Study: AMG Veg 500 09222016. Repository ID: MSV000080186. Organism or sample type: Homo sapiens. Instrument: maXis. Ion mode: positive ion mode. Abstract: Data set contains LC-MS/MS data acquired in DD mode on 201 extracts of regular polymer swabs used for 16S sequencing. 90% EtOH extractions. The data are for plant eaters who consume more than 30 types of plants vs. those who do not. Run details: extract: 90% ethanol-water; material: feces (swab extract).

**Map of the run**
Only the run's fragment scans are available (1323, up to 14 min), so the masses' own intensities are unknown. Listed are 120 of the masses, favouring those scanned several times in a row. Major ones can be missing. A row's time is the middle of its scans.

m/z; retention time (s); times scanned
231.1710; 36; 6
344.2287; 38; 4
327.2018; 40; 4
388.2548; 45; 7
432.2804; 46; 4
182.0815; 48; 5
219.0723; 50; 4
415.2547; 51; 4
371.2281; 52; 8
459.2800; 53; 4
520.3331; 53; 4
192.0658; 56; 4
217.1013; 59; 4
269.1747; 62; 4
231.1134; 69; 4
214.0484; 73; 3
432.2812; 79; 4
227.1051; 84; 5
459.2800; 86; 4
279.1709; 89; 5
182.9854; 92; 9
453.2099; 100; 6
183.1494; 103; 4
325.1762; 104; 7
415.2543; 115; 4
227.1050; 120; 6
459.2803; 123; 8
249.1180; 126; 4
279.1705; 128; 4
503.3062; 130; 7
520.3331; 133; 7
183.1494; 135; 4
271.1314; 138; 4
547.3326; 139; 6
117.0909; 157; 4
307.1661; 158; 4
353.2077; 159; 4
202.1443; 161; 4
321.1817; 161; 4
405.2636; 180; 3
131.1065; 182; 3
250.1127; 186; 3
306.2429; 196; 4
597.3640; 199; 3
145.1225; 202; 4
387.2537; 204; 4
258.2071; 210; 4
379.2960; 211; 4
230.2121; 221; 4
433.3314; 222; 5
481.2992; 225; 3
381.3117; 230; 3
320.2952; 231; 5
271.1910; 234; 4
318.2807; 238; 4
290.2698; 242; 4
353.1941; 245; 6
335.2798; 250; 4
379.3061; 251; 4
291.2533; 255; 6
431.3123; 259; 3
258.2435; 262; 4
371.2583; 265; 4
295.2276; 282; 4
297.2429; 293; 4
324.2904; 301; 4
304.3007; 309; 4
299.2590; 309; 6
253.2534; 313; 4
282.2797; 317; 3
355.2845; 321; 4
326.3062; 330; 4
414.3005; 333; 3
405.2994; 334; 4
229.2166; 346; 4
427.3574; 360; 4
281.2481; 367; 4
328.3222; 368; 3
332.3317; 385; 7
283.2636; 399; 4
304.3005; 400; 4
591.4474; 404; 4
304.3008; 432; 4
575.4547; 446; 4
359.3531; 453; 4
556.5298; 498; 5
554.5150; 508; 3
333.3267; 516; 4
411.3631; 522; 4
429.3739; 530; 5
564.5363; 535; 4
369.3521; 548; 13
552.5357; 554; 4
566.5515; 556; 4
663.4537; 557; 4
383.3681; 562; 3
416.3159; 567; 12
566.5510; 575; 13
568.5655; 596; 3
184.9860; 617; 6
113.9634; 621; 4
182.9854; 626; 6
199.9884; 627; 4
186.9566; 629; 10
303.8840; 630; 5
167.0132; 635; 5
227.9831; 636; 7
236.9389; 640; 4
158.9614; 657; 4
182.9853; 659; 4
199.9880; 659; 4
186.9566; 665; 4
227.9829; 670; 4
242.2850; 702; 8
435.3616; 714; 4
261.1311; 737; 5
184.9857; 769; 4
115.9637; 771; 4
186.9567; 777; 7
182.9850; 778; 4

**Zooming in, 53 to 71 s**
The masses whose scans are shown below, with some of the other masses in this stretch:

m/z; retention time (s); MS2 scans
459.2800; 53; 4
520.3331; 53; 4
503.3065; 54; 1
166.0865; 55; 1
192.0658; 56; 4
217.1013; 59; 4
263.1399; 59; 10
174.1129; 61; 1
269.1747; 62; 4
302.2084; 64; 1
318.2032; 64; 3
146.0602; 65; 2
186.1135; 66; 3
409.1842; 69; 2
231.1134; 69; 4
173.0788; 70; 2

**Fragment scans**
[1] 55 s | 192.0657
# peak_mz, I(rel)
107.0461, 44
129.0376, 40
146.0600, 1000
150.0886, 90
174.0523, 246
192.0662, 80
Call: Tentative composition C10H10NO3+. This spectrum alone may not be enough to confirm it.
Chance of each structure for C10H9NO3 [M+H]+:
- (2-oxo-2,3-dihydro-1H-indol-3-yl)acetic acid, O=C(O)CC1C(O)=Nc2ccccc21: 0.29
- 5-hydroxyindole-3-acetic acid, O=C(O)Cc1c[nH]c2ccc(O)cc12: 0.05
- not listed: 0.66
Peak assignments:
- m/z 192.0662 precursor
- m/z 146.0600 C9H8NO+ (CH2O2 lost)

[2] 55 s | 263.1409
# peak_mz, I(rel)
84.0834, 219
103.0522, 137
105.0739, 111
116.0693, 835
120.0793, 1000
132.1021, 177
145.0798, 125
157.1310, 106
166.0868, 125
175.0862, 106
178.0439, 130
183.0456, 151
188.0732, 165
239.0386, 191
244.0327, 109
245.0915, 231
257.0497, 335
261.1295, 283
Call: Low-mass fragments fit 166.0868 C9H12NO2+, 132.1021 C6H14NO2+.

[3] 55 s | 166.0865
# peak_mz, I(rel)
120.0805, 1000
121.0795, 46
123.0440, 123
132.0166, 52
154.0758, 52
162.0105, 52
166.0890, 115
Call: The ion is C9H12NO2+.
Chance of each structure:
- Cinnamic acid, O=C(O)C=Cc1ccccc1 as [M+NH4]+: 0.26
- Phenylalanine, NC(Cc1ccccc1)C(=O)O as [M+H]+: 0.10
- not listed: 0.64
Peak assignments:
- m/z 123.0440 C7H7O2+ (C2H5N lost)
- m/z 120.0805 C8H10N+ (CH2O2 lost)

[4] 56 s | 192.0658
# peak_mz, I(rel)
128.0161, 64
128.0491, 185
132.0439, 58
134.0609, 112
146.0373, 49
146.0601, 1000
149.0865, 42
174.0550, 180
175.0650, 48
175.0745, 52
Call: Tentative composition C10H10NO3+. This spectrum alone may not be enough to confirm it.
Chance of each structure for C10H9NO3 [M+H]+:
- (2-oxo-2,3-dihydro-1H-indol-3-yl)acetic acid, O=C(O)CC1C(O)=Nc2ccccc21: 0.29
- 5-hydroxyindole-3-acetic acid, O=C(O)Cc1c[nH]c2ccc(O)cc12: 0.05
- not listed: 0.66
Peak assignments:
- m/z 174.0550 C10H8NO2+ (H2O lost)
- m/z 146.0601 C9H8NO+ (CH2O2 lost)
- m/z 134.0609 C8H8NO+ (C2H2O2 lost)
- m/z 132.0439 C8H6NO+ (C2H4O2 lost)
- m/z 128.0491 C9H6N+ (CH2O2 + H2O lost)

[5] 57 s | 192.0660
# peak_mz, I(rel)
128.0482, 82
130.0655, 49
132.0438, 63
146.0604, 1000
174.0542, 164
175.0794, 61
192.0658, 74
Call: Tentative composition C10H10NO3+. This spectrum alone may not be enough to confirm it.
Chance of each structure for C10H9NO3 [M+H]+:
- (2-oxo-2,3-dihydro-1H-indol-3-yl)acetic acid, O=C(O)CC1C(O)=Nc2ccccc21: 0.47
- not listed: 0.53
Peak assignments:
- m/z 192.0658 precursor
- m/z 174.0542 C10H8NO2+ (H2O lost)
- m/z 146.0604 C9H8NO+ (CH2O2 lost)
- m/z 132.0438 C8H6NO+ (C2H4O2 lost)
- m/z 130.0655 C9H8N+ (CH2O3 lost)

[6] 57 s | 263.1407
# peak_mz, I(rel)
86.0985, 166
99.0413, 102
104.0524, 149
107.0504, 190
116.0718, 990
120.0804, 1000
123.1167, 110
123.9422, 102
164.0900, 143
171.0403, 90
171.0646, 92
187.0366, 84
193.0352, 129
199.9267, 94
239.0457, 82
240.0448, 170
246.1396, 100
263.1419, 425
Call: Tentative composition C14H19N2O3+. This scan alone may not settle the call.

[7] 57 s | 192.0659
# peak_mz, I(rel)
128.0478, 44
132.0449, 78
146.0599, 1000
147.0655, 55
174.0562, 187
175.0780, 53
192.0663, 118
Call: Tentative composition C10H10NO3+. This spectrum alone may not be enough to confirm it.
Chance of each structure for C10H9NO3 [M+H]+:
- (2-oxo-2,3-dihydro-1H-indol-3-yl)acetic acid, O=C(O)CC1C(O)=Nc2ccccc21: 0.56
- not listed: 0.44
Peak assignments:
- m/z 192.0663 precursor
- m/z 146.0599 C9H8NO+ (CH2O2 lost)
- m/z 132.0449 C8H6NO+ (C2H4O2 lost)

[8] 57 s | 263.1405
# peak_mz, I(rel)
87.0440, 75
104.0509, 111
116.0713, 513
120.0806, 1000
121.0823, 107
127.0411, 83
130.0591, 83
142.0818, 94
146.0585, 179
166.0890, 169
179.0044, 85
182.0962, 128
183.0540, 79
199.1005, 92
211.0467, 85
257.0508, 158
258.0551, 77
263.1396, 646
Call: Tentative composition C14H19N2O3+. This scan alone may not settle the call.
Peak assignments:
- m/z 263.1396 precursor
- m/z 182.0962 C13H12N+
- m/z 120.0806 C8H10N+ (C6H9NO3 lost)
- m/z 116.0713 C5H10NO2+ (C9H9NO lost)
- m/z 87.0440 C4H7O2+ (C10H12N2O lost)

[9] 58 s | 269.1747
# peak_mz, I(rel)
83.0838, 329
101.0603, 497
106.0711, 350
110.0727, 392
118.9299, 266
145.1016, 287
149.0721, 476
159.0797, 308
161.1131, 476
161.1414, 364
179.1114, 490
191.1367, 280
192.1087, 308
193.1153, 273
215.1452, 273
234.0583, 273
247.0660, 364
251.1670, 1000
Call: Low-mass fragments fit 101.0603 C5H9O2+.

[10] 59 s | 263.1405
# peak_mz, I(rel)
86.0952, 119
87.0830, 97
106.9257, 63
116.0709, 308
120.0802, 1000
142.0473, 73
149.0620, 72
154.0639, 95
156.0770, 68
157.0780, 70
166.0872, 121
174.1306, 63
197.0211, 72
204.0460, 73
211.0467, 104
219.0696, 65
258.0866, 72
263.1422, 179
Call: Tentative composition C14H19N2O3+. This scan alone may not settle the call.
Peak assignments:
- m/z 120.0802 C8H10N+ (C6H9NO3 lost)
- m/z 116.0709 C5H10NO2+ (C9H9NO lost)

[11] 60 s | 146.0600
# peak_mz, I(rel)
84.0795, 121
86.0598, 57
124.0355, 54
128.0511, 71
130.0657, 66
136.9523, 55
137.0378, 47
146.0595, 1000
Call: The ion is C9H8NO+.

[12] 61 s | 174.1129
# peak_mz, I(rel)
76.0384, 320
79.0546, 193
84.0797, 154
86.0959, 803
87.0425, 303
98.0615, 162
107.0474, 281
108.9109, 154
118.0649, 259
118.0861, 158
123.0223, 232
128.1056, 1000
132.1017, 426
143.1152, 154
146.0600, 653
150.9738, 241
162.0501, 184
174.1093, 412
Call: C8H16NO3+; most likely C8H15NO3 as [M+H]+. No structure assigned.

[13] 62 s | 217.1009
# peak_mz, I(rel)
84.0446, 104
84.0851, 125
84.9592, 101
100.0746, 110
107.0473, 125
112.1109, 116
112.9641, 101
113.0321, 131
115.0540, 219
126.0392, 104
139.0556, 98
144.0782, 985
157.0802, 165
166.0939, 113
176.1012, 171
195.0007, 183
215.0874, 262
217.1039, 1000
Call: Precursor loses C2H4O2 to 157.0802. Low-mass fragments fit 84.0446 C4H6NO+.

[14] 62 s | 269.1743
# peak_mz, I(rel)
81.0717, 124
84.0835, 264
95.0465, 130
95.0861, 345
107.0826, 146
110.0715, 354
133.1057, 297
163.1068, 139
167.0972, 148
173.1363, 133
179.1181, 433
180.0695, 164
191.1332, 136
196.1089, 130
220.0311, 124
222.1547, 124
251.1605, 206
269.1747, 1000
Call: The ion is C15H25O4+. This scan alone may not settle the call. Some main peaks are unassigned, so the spectrum may be mixed.

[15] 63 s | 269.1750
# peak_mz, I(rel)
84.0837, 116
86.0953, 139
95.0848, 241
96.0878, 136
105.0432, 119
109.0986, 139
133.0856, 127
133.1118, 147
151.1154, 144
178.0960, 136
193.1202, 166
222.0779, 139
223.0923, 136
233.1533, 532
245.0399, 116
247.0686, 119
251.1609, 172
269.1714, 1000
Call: Precursor loses 2 H2O to 233.1533. Low-mass fragments fit 133.0856 C6H13O3+, 95.0848 C7H11+.

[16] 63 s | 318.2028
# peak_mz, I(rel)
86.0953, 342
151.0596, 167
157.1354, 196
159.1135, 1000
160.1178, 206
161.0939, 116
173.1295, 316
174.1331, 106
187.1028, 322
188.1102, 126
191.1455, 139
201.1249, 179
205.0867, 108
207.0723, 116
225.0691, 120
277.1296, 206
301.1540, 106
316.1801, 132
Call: Tentative composition C14H28N3O5+. This scan alone may not settle the call.

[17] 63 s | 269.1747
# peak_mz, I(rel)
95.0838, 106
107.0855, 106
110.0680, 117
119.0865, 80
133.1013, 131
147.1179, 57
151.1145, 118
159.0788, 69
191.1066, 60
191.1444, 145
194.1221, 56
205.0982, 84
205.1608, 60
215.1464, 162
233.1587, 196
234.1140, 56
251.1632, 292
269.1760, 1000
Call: Precursor loses H2O to 251.1632. Low-mass fragments fit 133.1013 C10H13+, 107.0855 C8H11+.

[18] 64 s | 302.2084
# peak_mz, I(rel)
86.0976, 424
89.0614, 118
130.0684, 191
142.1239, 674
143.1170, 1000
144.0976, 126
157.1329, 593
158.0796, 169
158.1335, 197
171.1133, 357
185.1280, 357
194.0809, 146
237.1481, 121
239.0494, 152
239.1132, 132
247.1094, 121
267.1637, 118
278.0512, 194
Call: Unknown.

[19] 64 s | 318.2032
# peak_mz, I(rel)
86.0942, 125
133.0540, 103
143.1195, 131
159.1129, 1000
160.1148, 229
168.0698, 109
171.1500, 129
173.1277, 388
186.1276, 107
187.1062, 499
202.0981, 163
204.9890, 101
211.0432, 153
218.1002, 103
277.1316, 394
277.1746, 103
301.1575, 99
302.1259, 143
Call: Tentative composition C14H28N3O5+. This scan alone may not settle the call.

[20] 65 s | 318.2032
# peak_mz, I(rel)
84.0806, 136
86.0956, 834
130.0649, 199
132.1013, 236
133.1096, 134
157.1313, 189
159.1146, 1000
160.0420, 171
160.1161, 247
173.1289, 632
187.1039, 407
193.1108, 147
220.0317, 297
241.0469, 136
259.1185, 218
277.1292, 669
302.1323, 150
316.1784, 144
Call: C14H28N3O5+; most likely C14H27N3O5 as [M+H]+. No structure assigned. Some main peaks are unassigned, so the spectrum may be mixed.

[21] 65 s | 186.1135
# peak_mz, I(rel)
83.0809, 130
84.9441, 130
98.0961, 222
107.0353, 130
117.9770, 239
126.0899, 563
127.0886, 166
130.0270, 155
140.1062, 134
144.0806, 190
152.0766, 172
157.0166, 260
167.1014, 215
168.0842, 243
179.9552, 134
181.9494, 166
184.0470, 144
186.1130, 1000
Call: Tentative composition C9H16NO3+. This scan alone may not settle the call. Some main peaks are unassigned, so the spectrum may be mixed.

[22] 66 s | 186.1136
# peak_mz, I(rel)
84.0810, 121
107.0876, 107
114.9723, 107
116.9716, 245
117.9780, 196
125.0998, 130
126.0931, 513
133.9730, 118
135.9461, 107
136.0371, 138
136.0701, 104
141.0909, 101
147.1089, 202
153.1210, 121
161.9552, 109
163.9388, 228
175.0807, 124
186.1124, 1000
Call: Tentative composition C9H16NO3+. This scan alone may not settle the call. Some main peaks are unassigned, so the spectrum may be mixed.

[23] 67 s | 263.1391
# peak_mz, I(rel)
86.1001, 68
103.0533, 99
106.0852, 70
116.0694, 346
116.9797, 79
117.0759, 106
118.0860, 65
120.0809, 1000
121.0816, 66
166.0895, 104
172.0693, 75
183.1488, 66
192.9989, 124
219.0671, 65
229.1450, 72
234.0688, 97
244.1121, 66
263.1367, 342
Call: C14H19N2O3+; most likely C14H18N2O3 as [M+H]+. No structure assigned. Likely class: Carboxylic acids and derivatives.
Peak assignments:
- m/z 263.1367 precursor
- m/z 120.0809 C8H10N+ (C6H9NO3 lost)
- m/z 118.0860 C5H12NO2+ (C9H7NO lost)
- m/z 106.0852 C4H12NO2+ (C10H7NO lost)
- m/z 103.0533 C8H7+ (C6H12N2O3 lost)

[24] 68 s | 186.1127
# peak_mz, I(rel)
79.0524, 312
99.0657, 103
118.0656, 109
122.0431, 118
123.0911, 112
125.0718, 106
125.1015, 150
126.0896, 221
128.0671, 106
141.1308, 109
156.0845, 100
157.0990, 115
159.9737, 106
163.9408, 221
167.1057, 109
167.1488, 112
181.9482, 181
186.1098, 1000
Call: Low-mass fragments fit 123.0911 C7H11N2+.

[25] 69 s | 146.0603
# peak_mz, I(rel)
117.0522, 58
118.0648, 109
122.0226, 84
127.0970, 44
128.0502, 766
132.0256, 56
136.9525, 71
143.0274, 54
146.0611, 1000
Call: Tentative composition C9H8NO+. This scan alone may not settle the call.
Peak assignments:
- m/z 146.0611 precursor
- m/z 128.0502 C9H6N+ (H2O lost)
- m/z 118.0648 C8H8N+ (CO lost)

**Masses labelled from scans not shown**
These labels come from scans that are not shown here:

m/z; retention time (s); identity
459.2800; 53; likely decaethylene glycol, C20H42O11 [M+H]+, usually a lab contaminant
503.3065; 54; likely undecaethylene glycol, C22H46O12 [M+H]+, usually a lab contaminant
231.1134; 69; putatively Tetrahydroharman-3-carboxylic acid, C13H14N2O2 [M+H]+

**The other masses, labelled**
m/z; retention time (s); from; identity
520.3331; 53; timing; probably [M+NH4]+ of the molecule that gives 503.3065 (likely undecaethylene glycol), usually a lab contaminant
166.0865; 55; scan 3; C9H12NO2+
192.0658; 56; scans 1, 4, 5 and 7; tentatively C10H10NO3+
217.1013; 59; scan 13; not assigned
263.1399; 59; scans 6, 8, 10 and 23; probably C14H18N2O3 [M+H]+
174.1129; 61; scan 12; probably C8H15NO3 [M+H]+
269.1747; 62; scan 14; probably C15H25O4+ (the spectrum may be mixed)
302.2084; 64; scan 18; not assigned
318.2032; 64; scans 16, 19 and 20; probably C14H27N3O5 [M+H]+ (the spectrum may be mixed)
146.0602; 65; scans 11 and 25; probably C9H8NO+
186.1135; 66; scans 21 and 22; tentatively C9H16NO3+ (the spectrum may be mixed)
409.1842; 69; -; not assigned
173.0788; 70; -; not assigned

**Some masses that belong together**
- At 54 s, 2 masses probably come from one molecule, likely undecaethylene glycol (C22H46O12), usually a lab contaminant: 503.3065 [M+H]+ and 520.3331 [M+NH4]+.